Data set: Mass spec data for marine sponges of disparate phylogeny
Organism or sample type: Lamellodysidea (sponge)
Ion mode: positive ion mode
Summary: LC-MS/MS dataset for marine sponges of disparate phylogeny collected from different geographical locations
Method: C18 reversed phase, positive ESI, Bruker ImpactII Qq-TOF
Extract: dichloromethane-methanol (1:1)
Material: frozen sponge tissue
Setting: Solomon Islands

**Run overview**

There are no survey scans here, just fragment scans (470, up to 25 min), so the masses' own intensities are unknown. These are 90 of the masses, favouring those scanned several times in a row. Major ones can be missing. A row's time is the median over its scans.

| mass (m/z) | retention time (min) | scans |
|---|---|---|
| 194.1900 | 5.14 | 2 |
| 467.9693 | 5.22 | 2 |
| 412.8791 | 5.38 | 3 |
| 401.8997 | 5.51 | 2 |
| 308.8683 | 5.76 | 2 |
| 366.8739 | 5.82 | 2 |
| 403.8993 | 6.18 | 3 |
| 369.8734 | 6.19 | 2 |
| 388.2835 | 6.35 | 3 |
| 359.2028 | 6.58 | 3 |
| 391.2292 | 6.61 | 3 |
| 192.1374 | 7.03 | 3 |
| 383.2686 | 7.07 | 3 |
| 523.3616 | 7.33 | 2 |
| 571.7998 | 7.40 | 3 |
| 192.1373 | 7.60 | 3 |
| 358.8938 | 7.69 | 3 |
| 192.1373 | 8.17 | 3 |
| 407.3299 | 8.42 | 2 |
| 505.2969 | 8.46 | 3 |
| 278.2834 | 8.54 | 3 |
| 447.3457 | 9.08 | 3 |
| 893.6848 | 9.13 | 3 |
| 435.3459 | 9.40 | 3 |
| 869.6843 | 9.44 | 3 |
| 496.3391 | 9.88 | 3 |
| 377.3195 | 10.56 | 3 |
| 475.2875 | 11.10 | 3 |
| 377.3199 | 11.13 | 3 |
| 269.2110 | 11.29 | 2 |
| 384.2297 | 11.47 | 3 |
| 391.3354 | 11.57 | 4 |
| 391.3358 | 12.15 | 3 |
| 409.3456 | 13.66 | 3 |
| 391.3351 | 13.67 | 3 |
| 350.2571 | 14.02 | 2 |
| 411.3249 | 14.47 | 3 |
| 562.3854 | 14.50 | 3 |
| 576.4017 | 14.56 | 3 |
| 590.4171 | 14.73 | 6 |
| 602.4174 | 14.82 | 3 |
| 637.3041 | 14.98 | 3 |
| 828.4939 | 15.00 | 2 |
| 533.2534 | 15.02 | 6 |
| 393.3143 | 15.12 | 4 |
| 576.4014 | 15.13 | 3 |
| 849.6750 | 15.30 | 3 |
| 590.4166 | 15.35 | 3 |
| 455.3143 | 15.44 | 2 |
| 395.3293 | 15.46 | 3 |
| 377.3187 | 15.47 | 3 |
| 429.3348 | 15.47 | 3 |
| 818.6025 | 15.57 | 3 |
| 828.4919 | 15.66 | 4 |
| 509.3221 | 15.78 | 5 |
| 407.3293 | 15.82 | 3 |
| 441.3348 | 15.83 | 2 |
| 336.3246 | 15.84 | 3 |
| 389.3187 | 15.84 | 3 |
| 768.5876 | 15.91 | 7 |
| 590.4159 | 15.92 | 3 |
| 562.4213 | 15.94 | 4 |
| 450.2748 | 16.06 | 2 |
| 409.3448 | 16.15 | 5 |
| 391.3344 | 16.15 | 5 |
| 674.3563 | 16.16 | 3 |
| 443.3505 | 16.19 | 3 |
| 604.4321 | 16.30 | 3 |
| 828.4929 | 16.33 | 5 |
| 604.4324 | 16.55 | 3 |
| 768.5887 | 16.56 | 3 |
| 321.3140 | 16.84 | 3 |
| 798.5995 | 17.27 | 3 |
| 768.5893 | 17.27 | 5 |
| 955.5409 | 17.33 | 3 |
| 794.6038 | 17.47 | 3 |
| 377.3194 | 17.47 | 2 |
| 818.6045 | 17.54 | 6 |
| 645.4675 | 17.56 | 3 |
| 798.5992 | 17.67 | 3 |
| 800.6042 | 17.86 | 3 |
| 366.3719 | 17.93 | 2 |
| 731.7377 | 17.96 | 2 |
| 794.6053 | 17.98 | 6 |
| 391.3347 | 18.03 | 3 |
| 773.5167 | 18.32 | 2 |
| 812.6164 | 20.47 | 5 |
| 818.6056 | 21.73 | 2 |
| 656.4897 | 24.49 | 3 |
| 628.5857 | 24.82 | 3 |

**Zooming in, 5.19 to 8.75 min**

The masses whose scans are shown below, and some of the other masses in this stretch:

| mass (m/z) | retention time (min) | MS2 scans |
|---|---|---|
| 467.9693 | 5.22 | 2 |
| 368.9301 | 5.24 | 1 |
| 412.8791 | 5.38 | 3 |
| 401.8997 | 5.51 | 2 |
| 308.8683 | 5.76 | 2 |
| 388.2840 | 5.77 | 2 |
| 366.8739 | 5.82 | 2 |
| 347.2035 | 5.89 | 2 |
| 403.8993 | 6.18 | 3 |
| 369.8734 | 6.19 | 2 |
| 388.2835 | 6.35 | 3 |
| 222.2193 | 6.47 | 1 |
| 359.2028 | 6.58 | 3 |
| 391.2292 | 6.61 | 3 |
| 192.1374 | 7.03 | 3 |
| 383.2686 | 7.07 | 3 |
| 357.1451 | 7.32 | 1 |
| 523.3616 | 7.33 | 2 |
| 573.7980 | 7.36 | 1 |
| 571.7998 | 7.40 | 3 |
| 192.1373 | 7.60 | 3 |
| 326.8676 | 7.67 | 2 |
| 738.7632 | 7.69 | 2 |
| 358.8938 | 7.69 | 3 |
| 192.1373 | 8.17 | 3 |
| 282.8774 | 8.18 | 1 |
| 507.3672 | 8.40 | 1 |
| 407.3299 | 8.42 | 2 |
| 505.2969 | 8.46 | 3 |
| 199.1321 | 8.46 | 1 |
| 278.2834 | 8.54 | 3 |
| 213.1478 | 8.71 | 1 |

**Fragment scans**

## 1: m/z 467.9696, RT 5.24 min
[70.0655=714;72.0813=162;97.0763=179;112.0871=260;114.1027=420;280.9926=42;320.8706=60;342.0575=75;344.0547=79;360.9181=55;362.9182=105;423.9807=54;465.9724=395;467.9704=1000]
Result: By mass alone: 97.0763 C5H9N2+, 72.0813 C4H10N+, 70.0655 C4H8N+.

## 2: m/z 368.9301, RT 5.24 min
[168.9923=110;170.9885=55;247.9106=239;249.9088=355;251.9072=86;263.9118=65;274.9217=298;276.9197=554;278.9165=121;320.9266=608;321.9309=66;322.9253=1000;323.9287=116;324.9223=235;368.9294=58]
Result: Mass differences fit CH2O2 to 322.9253, CH4S to 320.9266.

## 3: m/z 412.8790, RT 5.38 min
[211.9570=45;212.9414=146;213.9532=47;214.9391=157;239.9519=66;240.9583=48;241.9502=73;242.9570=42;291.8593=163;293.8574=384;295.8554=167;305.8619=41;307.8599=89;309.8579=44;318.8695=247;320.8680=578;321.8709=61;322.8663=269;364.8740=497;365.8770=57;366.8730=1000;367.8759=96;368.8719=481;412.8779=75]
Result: Likely inorganic or metal-containing ion. (p = 0.80)

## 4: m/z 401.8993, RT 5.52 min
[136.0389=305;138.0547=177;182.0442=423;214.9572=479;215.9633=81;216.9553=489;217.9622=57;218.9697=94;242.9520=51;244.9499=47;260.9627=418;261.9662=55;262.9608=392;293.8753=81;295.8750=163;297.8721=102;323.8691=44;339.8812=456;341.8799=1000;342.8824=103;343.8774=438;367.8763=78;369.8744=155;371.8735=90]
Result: Likely inorganic or metal-containing ion. (p = 0.80)

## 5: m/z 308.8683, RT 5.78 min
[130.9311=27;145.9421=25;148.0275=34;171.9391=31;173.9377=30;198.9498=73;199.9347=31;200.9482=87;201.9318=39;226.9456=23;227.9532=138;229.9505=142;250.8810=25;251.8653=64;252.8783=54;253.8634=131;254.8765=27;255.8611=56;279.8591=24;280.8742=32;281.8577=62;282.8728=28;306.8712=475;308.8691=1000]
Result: Likely inorganic or metal-containing ion. (p = 0.80)

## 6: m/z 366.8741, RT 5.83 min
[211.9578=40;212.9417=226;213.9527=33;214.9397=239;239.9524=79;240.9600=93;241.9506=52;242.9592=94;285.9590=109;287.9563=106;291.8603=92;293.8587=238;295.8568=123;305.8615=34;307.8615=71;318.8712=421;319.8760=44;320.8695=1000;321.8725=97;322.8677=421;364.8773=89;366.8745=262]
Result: Mass differences fit CH2O2 to 320.8695, CH4S to 318.8712.

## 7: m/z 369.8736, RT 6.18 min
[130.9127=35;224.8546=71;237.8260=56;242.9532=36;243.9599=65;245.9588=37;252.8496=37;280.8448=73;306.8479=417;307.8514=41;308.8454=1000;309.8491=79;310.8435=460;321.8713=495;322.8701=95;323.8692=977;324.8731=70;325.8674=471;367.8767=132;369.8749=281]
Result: Likely inorganic or metal-containing ion. (p = 0.80)

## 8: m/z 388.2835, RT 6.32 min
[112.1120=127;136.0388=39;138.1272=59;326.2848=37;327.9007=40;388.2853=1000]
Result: Tentative composition C24H38NO3+. (p = 0.89).
Peak assignments:
  112.1120 = C7H14N+
  136.0388 = C7H6NO2+
  138.1272 = C9H16N+
  326.2848 = C23H36N+ (loss of CH2O3)
  388.2853 = C24H38NO3+ precursor

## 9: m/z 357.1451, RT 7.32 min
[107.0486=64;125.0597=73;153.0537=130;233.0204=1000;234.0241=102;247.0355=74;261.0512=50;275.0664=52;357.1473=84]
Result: By mass alone: 125.0597 C7H9O2+. Ranked ion formulas (unconfirmed): C17H26O6P+, score 0.29.

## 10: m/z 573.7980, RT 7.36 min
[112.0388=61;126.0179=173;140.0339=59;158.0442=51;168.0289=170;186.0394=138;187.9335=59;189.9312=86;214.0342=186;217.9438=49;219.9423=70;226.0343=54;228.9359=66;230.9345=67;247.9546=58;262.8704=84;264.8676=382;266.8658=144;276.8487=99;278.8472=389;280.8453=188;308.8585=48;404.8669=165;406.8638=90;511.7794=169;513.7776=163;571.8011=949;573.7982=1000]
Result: Likely inorganic or metal-containing ion. (p = 0.65)

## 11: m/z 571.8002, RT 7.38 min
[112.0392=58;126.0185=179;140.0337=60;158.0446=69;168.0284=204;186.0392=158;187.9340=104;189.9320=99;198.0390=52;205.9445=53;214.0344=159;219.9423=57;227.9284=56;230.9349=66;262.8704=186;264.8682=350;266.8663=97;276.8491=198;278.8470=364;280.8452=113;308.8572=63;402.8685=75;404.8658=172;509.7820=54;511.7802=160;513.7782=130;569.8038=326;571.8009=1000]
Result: Likely inorganic or metal-containing ion. (p = 0.80)

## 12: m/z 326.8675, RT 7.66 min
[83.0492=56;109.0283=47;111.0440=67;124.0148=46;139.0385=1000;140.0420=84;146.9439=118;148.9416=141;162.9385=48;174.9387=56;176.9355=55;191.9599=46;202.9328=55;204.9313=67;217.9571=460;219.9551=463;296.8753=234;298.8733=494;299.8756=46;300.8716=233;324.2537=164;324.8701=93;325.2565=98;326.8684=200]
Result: Likely inorganic or metal-containing ion. (p = 0.80)

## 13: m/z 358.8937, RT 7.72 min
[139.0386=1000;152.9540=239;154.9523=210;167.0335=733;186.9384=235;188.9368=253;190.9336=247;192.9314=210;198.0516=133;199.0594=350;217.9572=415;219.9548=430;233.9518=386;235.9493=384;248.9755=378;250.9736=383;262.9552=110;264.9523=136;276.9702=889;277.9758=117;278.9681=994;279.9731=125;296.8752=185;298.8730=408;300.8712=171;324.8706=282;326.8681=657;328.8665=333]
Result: Likely inorganic or metal-containing ion. (p = 0.80)

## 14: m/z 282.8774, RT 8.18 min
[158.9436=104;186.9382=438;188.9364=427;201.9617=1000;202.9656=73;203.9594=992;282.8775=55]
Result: Likely inorganic or metal-containing ion. (p = 0.80)

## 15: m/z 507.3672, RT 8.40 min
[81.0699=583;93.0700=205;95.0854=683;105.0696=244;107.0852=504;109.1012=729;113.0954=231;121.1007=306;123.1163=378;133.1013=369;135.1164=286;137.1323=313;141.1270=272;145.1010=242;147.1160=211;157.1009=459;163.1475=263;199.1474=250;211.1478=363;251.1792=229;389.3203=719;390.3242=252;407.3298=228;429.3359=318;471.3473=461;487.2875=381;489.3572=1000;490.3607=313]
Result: Composition C30H51O6+; not identified further. (p = 0.99).
Peak assignments:
  81.0699 = C6H9+
  93.0700 = C7H9+
  95.0854 = C7H11+
  105.0696 = C8H9+
  107.0852 = C8H11+
  109.1012 = C8H13+
  113.0954 = C7H13O+
  121.1007 = C9H13+
  123.1163 = C9H15+
  133.1013 = C10H13+
  135.1164 = C10H15+
  137.1323 = C10H17+
  141.1270 = C9H17O+
  145.1010 = C11H13+
  147.1160 = C11H15+
  157.1009 = C12H13+
  163.1475 = C12H19+
  199.1474 = C15H19+
  211.1478 = C16H19+
  251.1792 = C19H23+
  389.3203 = C29H41+
  407.3298 = C29H43O+
  429.3359 = C28H45O3+ (loss of C2H6O3)
  471.3473 = C30H47O4+ (loss of 2 H2O)
  489.3572 = C30H49O5+ (loss of H2O)

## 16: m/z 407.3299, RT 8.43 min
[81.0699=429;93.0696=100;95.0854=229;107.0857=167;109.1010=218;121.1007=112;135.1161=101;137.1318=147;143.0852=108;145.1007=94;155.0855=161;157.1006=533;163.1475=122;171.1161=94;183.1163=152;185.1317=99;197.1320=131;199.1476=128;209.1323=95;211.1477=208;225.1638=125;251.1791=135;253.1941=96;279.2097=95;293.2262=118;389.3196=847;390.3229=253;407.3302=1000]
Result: Tentative composition C29H43O+. (p = 0.78).
Peak assignments:
  81.0699 = C6H9+
  93.0696 = C7H9+
  95.0854 = C7H11+
  107.0857 = C8H11+
  109.1010 = C8H13+
  121.1007 = C9H13+
  135.1161 = C10H15+
  137.1318 = C10H17+
  143.0852 = C11H11+
  145.1007 = C11H13+
  155.0855 = C12H11+
  157.1006 = C12H13+
  163.1475 = C12H19+
  171.1161 = C13H15+
  183.1163 = C14H15+
  185.1317 = C14H17+
  197.1320 = C15H17+
  199.1476 = C15H19+
  209.1323 = C16H17+ (loss of C13H26O)
  211.1477 = C16H19+ (loss of C13H24O)
  225.1638 = C17H21+ (loss of C12H22O)
  251.1791 = C19H23+ (loss of C10H20O)
  253.1941 = C19H25+ (loss of C10H18O)
  279.2097 = C21H27+ (loss of C8H16O)
  293.2262 = C22H29+ (loss of C7H14O)
  389.3196 = C29H41+ (loss of H2O)
  407.3302 = C29H43O+ precursor

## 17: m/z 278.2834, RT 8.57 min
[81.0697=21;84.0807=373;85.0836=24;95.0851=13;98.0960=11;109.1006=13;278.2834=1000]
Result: Composition C19H36N+; not identified further. (p = 1.00).
Peak assignments:
  81.0697 = C6H9+ (loss of C13H27N)
  84.0807 = C5H10N+ (loss of C14H26)
  278.2834 = C19H36N+ precursor

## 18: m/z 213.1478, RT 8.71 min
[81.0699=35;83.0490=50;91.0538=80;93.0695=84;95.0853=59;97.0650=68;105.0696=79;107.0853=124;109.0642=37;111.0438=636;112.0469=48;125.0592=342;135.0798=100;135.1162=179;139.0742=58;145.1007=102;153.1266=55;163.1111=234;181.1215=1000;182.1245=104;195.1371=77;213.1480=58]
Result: Composition C12H21O3+; not identified further. (p = 1.00).
Peak assignments:
  83.0490 = C5H7O+ (loss of C7H14O2)
  91.0538 = C7H7+
  93.0695 = C7H9+ (loss of C5H12O3)
  95.0853 = C7H11+ (loss of C5H10O3)
  97.0650 = C6H9O+ (loss of C6H12O2)
  105.0696 = C8H9+
  107.0853 = C8H11+ (loss of C4H10O3)
  111.0438 = C6H7O2+ (loss of C6H14O)
  125.0592 = C7H9O2+ (loss of C5H12O)
  135.0798 = C9H11O+
  135.1162 = C10H15+ (loss of C2H6O3)
  139.0742 = C8H11O2+ (loss of C4H10O)
  145.1007 = C11H13+
  153.1266 = C10H17O+ (loss of C2H4O2)
  163.1111 = C11H15O+
  181.1215 = C11H17O2+ (loss of CH4O)
  195.1371 = C12H19O2+ (loss of H2O)
  213.1480 = C12H21O3+ precursor

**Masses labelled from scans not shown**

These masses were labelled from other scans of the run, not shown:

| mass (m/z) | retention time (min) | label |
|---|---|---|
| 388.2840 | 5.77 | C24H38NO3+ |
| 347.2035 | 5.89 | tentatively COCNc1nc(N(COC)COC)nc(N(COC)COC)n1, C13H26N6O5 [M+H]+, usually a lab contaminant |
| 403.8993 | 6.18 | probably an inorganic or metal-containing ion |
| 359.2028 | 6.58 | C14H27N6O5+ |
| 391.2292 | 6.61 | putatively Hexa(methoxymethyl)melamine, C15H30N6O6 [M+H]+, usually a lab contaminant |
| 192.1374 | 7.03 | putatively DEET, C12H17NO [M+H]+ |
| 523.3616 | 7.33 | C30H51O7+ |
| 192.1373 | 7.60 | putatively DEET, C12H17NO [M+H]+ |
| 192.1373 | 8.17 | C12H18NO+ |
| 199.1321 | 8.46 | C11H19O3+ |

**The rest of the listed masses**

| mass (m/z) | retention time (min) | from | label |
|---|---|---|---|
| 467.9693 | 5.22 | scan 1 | not assigned |
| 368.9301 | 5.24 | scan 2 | not assigned |
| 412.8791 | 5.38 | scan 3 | probably an inorganic or metal-containing ion |
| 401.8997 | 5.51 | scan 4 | probably an inorganic or metal-containing ion |
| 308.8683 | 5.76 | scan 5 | probably an inorganic or metal-containing ion |
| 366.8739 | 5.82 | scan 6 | not assigned |
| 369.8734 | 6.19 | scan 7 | probably an inorganic or metal-containing ion |
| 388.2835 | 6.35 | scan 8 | tentatively C24H38NO3+ |
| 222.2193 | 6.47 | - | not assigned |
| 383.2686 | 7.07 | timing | probably [2M+H]+ of the molecule that gives 192.1374 (putatively DEET) |
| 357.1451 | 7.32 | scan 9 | not assigned |
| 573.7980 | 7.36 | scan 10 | probably an inorganic or metal-containing ion |
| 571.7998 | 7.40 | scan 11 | probably an inorganic or metal-containing ion |
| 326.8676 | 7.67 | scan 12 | probably an inorganic or metal-containing ion |
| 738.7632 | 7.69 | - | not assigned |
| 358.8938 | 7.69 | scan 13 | probably an inorganic or metal-containing ion |
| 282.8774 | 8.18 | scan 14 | probably an inorganic or metal-containing ion |
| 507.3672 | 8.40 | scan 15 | C30H51O6+ |
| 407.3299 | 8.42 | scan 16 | tentatively C29H43O+ |
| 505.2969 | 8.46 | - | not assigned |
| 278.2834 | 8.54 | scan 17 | C19H36N+ |
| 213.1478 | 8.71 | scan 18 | C12H21O3+ |

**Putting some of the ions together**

- At 7.03 min, 2 masses probably come from one molecule, putatively DEET (C12H17NO): 192.1374 [M+H]+ and 383.2686 [2M+H]+.